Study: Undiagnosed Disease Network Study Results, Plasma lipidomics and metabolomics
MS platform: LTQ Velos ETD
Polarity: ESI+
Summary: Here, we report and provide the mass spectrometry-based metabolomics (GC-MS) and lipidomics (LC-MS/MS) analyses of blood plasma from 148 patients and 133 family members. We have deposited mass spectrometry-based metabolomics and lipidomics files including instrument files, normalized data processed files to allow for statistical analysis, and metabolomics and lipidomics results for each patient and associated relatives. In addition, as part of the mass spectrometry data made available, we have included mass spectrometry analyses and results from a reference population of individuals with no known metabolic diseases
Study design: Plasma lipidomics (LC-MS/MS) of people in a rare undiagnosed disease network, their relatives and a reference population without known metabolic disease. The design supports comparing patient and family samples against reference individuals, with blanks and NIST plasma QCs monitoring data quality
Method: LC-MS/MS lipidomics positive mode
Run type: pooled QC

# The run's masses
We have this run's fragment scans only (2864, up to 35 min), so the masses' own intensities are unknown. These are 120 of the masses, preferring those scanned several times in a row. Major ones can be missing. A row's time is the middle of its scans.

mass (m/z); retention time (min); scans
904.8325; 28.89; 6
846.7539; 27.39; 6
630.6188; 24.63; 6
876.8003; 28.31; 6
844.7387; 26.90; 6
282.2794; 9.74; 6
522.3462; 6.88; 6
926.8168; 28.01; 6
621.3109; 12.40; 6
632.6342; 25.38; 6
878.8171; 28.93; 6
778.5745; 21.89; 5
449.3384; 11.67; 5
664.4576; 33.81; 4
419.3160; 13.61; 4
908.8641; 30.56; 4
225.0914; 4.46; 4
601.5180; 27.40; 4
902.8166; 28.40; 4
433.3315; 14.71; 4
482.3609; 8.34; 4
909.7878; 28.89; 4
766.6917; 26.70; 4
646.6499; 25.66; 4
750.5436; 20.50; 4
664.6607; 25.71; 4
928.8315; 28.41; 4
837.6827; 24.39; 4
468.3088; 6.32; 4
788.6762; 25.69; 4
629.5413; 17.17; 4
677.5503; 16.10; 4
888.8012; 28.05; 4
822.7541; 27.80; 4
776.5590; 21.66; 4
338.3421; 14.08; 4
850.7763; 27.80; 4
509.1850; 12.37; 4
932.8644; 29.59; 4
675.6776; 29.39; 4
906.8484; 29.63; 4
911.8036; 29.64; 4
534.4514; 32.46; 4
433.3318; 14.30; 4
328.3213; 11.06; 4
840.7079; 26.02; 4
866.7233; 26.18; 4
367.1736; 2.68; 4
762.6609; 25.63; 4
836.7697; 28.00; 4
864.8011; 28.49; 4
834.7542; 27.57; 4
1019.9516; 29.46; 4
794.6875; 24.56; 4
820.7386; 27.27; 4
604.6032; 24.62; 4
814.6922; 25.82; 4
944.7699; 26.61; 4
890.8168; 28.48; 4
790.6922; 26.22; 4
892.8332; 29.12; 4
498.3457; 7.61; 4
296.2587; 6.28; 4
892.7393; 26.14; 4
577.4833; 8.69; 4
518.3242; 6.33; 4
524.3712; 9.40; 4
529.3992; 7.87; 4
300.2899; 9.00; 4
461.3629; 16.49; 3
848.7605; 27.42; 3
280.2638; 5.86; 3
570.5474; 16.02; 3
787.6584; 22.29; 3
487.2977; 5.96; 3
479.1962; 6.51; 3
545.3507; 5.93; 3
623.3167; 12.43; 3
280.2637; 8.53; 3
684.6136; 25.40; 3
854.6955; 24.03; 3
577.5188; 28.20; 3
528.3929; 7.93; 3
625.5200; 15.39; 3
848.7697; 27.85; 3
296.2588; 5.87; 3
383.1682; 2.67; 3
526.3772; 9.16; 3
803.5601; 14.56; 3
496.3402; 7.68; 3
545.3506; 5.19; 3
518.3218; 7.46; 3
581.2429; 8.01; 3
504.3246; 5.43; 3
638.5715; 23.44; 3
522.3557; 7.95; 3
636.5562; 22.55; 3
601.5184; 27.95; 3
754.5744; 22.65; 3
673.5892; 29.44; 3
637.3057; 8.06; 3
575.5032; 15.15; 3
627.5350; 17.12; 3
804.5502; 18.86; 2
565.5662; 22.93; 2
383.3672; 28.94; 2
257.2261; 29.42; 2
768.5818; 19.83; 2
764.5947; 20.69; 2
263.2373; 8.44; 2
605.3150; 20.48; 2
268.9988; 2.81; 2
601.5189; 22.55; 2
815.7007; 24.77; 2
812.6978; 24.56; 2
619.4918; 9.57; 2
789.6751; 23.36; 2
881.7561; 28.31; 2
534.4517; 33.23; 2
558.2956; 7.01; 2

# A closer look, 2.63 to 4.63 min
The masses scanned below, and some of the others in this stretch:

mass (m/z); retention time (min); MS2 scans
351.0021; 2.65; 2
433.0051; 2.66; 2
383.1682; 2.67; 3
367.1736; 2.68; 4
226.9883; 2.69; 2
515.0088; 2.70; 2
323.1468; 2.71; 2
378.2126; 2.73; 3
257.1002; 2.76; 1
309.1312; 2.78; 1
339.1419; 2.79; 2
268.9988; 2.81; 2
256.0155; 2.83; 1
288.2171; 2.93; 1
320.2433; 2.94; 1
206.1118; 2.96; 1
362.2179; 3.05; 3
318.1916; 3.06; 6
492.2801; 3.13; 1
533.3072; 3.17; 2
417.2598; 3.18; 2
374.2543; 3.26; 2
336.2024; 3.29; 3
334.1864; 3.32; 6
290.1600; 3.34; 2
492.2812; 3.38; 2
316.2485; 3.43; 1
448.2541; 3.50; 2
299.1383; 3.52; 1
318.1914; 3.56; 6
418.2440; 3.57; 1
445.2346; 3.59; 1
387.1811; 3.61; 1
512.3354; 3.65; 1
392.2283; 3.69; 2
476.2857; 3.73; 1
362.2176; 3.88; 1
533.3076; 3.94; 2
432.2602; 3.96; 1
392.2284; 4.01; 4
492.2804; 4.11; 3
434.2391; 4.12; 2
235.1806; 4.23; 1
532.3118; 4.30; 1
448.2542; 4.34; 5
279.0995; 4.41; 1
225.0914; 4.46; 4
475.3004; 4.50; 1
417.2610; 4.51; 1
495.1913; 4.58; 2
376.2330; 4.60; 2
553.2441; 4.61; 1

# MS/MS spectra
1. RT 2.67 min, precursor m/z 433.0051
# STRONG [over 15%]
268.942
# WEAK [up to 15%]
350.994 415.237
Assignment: Reads as salt cluster ion (C10H15O10Na6+). A better scan would help confirm this.

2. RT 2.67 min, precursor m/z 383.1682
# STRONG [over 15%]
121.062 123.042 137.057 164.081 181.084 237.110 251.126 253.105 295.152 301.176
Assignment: Ion formula probably C17H28NaO8+. A better scan would help confirm this.
Fragment ions:
295.152 = C14H24NaO5+
253.105 = C11H18NaO5+
251.126 = C12H20NaO4+
237.110 = C11H18NaO4+
181.084 = C8H14NaO3+
137.057 = C6H10NaO2+
123.042 = C5H8NaO2+
121.062 = C6H10NaO+

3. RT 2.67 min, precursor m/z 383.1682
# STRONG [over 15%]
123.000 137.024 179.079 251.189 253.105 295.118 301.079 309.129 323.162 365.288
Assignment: Ion formula probably C17H28NaO8+. A better scan would help confirm this.

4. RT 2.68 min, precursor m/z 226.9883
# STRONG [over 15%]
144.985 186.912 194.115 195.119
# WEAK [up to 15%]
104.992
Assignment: Reads as salt cluster ion (C4H7O5Na4+). A better scan would help confirm this.

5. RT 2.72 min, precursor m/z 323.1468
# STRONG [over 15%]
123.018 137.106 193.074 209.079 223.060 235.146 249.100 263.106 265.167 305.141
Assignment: Ion formula probably C15H24NaO6+. A better scan would help confirm this.

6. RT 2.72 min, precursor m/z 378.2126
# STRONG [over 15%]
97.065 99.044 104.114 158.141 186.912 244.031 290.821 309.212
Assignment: Ion formula probably C17H32NO8+. Another ion of the same compound would help confirm this.

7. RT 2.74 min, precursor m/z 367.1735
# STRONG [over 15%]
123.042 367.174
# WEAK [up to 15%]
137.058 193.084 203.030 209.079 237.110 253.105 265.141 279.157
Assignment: C17H28NaO7+; most likely C17H28O7 as [M+Na]+. No structure assigned.
Fragment ions:
367.174 = precursor
279.157 = C14H24NaO4+
265.141 = C13H22NaO4+
253.105 = C11H18NaO5+
237.110 = C11H18NaO4+
209.079 = C9H14NaO4+
193.084 = C9H14NaO3+
137.058 = C6H10NaO2+
123.042 = C5H8NaO2+

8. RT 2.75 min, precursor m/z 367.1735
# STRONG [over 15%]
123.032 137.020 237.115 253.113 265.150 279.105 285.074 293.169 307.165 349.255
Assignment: Ion formula probably C17H28NaO7+. A better scan would help confirm this.

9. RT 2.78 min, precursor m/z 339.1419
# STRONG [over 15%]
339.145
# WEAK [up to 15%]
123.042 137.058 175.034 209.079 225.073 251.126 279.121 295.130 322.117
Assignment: Mass differences fit NH3 to 322.117, C2H4O2 to 279.121.

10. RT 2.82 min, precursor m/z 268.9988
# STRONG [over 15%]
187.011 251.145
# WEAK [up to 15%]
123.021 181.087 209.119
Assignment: Ion formula probably C10H7Cl2N4O+. A better scan would help confirm this. Much of the strong signal is not assigned to this ion.

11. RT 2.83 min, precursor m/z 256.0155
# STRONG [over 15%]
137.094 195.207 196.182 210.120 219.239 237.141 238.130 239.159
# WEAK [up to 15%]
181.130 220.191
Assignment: Ion formula probably C9H8Cl2N5+. A better scan would help confirm this.

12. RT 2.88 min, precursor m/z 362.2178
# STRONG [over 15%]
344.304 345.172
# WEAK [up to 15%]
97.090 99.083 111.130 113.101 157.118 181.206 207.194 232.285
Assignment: Ion formula probably C17H32NO7+. A better scan would help confirm this.

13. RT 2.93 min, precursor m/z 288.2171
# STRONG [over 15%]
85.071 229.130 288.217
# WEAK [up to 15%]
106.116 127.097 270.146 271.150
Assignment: The ion is C15H30NO4+. A better scan would help confirm this.

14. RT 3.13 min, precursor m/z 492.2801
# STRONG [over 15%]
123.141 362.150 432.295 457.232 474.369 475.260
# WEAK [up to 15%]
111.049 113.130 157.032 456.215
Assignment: Unknown.

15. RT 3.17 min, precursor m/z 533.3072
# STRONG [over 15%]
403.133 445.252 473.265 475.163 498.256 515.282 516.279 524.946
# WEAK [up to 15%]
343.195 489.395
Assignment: Ion formula probably C28H46NaO8+. A better scan would help confirm this.

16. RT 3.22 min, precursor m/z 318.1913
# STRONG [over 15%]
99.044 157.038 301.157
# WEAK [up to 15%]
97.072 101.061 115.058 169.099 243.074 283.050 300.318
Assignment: The ion is C15H28NO6+. A better scan would help confirm this. Much of the strong signal is not assigned to this ion.

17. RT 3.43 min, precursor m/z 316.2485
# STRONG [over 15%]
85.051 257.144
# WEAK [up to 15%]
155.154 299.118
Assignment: Ion formula probably C17H34NO4+. A better scan would help confirm this.

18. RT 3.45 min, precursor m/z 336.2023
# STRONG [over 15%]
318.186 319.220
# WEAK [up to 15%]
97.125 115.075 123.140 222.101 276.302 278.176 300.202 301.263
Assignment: Ion formula probably C15H30NO7+. A better scan would help confirm this.

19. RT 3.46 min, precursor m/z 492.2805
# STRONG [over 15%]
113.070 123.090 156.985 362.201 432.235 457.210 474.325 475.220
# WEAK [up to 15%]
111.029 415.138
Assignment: The ion is C23H42NO10+. A better scan would help confirm this.

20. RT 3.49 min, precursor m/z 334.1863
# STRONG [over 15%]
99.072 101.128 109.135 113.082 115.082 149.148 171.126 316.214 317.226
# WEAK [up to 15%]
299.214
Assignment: The ion is C15H28NO7+. A better scan would help confirm this.

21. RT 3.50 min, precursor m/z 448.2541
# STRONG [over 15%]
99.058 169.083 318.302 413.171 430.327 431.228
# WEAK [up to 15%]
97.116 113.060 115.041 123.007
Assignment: Ion formula probably C21H38NO9+. A better scan would help confirm this.

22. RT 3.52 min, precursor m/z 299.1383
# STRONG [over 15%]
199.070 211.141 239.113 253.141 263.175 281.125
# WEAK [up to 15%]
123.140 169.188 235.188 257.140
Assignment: Ion formula probably C17H19N2O3+. A better scan would help confirm this.

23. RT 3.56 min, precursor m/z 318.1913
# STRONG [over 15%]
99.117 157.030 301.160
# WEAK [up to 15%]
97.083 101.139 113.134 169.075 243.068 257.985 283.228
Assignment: Ion formula probably C15H28NO6+. A better scan would help confirm this. Much of the strong signal is not assigned to this ion.

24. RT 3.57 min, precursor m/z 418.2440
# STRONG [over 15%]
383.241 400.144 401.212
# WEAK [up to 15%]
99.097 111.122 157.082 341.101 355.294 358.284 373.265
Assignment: The ion is C20H36NO8+. A better scan would help confirm this.

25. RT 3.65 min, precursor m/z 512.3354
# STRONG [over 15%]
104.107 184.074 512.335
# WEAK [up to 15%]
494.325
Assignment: A weak lead: LPC 16:0;O, C24H50NO8P, [M+H]+.
Fragment ions:
512.335 = precursor
494.325 = C24H49NO7P+
184.074 = C5H15NO4P+
104.107 = C5H14NO+

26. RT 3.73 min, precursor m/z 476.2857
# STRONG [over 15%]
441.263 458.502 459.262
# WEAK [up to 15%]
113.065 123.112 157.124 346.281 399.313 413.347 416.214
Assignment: Unassigned.

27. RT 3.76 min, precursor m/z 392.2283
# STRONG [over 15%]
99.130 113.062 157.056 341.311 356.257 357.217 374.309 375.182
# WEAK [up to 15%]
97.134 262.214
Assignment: Ion formula probably C18H34NO8+. A better scan would help confirm this. Much of the strong signal is not assigned to this ion.

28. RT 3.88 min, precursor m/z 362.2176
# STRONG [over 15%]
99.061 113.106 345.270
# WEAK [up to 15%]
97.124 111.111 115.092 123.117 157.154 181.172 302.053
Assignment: The ion is C17H32NO7+. A better scan would help confirm this. Much of the strong signal is not assigned to this ion.

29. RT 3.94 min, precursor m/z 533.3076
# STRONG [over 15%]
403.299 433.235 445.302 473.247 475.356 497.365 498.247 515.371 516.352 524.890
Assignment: Ion formula probably C25H45N2O10+. Another ion of the same compound would help confirm this.

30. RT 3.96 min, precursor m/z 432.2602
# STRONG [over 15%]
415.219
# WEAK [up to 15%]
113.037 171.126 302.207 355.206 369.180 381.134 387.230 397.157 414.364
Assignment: Ion formula probably C21H38NO8+. A better scan would help confirm this.

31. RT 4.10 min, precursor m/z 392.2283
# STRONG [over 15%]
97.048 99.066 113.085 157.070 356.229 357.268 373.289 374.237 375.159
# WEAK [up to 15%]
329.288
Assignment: Ion formula probably C18H34NO8+. A better scan would help confirm this.

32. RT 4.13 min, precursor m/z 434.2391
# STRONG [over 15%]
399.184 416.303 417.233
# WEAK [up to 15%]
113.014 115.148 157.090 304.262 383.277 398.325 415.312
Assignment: Ion formula probably C20H36NO9+. A better scan would help confirm this.

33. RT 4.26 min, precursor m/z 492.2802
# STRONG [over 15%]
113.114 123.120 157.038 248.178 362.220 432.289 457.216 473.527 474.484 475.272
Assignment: The ion is C23H42NO10+. A better scan would help confirm this.

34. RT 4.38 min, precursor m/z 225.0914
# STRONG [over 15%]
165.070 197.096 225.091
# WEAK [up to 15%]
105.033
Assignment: [M+H-H2O]+ of C15H14O3; best candidate, uncertain: methyl 2-hydroxy-2,2-diphenylacetate, COC(=O)C(O)(c1ccccc1)c1ccccc1.
Fragment ions:
225.091 = precursor
197.096 = C14H13O+
165.070 = C13H9+
105.033 = C7H5O+
Structure candidates for C15H14O3 [M+H-H2O]+, most likely first:
0.69 methyl 2-hydroxy-2,2-diphenylacetate, COC(=O)C(O)(c1ccccc1)c1ccccc1
0.31 not listed

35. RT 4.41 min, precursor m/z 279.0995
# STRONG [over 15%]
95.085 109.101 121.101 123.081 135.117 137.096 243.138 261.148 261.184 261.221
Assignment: By mass alone: 137.096 C9H13O+, 135.117 C10H15+, 123.081 C8H11O+, 121.101 C9H13+, 109.101 C8H13+, 95.085 C7H11+.

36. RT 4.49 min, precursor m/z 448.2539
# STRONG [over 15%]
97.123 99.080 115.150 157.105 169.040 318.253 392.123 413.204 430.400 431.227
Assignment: Mass differences fit NH3 to 431.227.

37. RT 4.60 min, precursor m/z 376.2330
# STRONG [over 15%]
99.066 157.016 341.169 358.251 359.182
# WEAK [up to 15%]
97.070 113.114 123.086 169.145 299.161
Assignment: Ion formula probably C18H34NO7+. A better scan would help confirm this. Much of the strong signal is not assigned to this ion.

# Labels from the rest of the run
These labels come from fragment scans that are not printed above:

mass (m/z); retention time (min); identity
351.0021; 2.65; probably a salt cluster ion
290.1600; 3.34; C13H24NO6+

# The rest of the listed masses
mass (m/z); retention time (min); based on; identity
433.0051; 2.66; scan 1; probably a salt cluster ion
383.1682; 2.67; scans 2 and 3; tentatively C17H28NaO8+
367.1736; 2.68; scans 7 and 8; probably C17H28O7 [M+Na]+
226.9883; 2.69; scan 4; probably a salt cluster ion
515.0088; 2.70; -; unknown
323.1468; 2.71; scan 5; tentatively C15H24NaO6+
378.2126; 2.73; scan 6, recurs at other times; tentatively C17H32NO8+ (perhaps background, or a peak's tail)
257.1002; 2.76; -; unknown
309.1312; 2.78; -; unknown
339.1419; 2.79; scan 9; unknown
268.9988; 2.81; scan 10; tentatively C10H7Cl2N4O+ (the spectrum may be mixed)
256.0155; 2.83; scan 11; tentatively C9H8Cl2N5+
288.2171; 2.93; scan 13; probably C15H30NO4+
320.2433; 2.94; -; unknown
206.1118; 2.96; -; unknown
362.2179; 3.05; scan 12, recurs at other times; tentatively C17H32NO7+ (perhaps background, or a peak's tail)
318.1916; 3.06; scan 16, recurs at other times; probably C15H28NO6+ (the spectrum may be mixed) (perhaps background, or a peak's tail)
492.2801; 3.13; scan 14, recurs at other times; unknown (perhaps background, or a peak's tail)
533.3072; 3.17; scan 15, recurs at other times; tentatively C28H46NaO8+ (perhaps background, or a peak's tail)
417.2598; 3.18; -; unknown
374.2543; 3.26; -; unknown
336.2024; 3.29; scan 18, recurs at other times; tentatively C15H30NO7+ (perhaps background, or a peak's tail)
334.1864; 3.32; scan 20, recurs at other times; probably C15H28NO7+ (perhaps background, or a peak's tail)
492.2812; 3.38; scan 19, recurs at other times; probably C23H42NO10+ (perhaps background, or a peak's tail)
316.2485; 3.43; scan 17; tentatively C17H34NO4+
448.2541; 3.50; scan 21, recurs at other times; tentatively C21H38NO9+ (perhaps background, or a peak's tail)
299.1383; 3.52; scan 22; tentatively C17H19N2O3+
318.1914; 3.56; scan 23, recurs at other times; tentatively C15H28NO6+ (the spectrum may be mixed) (perhaps background, or a peak's tail)
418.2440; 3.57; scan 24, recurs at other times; probably C20H36NO8+ (perhaps background, or a peak's tail)
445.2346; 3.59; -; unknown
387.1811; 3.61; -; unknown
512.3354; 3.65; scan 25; tentatively LPC 16:0;O, C24H50NO8P [M+H]+
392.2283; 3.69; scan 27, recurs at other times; tentatively C18H34NO8+ (the spectrum may be mixed) (perhaps background, or a peak's tail)
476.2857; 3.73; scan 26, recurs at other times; unknown (perhaps background, or a peak's tail)
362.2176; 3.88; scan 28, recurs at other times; probably C17H32NO7+ (the spectrum may be mixed) (perhaps background, or a peak's tail)
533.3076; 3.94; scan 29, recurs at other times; tentatively C25H45N2O10+ (perhaps background, or a peak's tail)
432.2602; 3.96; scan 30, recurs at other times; tentatively C21H38NO8+ (perhaps background, or a peak's tail)
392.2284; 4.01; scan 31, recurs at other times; tentatively C18H34NO8+ (perhaps background, or a peak's tail)
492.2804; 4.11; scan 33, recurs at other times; probably C23H42NO10+ (perhaps background, or a peak's tail)
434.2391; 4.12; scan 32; tentatively C20H36NO9+
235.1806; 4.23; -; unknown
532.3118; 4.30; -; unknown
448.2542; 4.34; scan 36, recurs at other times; unknown (perhaps background, or a peak's tail)
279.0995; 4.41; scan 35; unknown
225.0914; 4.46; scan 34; tentatively methyl 2-hydroxy-2,2-diphenylacetate, C15H14O3 [M+H-H2O]+
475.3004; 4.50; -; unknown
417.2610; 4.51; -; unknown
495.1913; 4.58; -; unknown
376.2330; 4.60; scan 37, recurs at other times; tentatively C18H34NO7+ (the spectrum may be mixed) (perhaps background, or a peak's tail)
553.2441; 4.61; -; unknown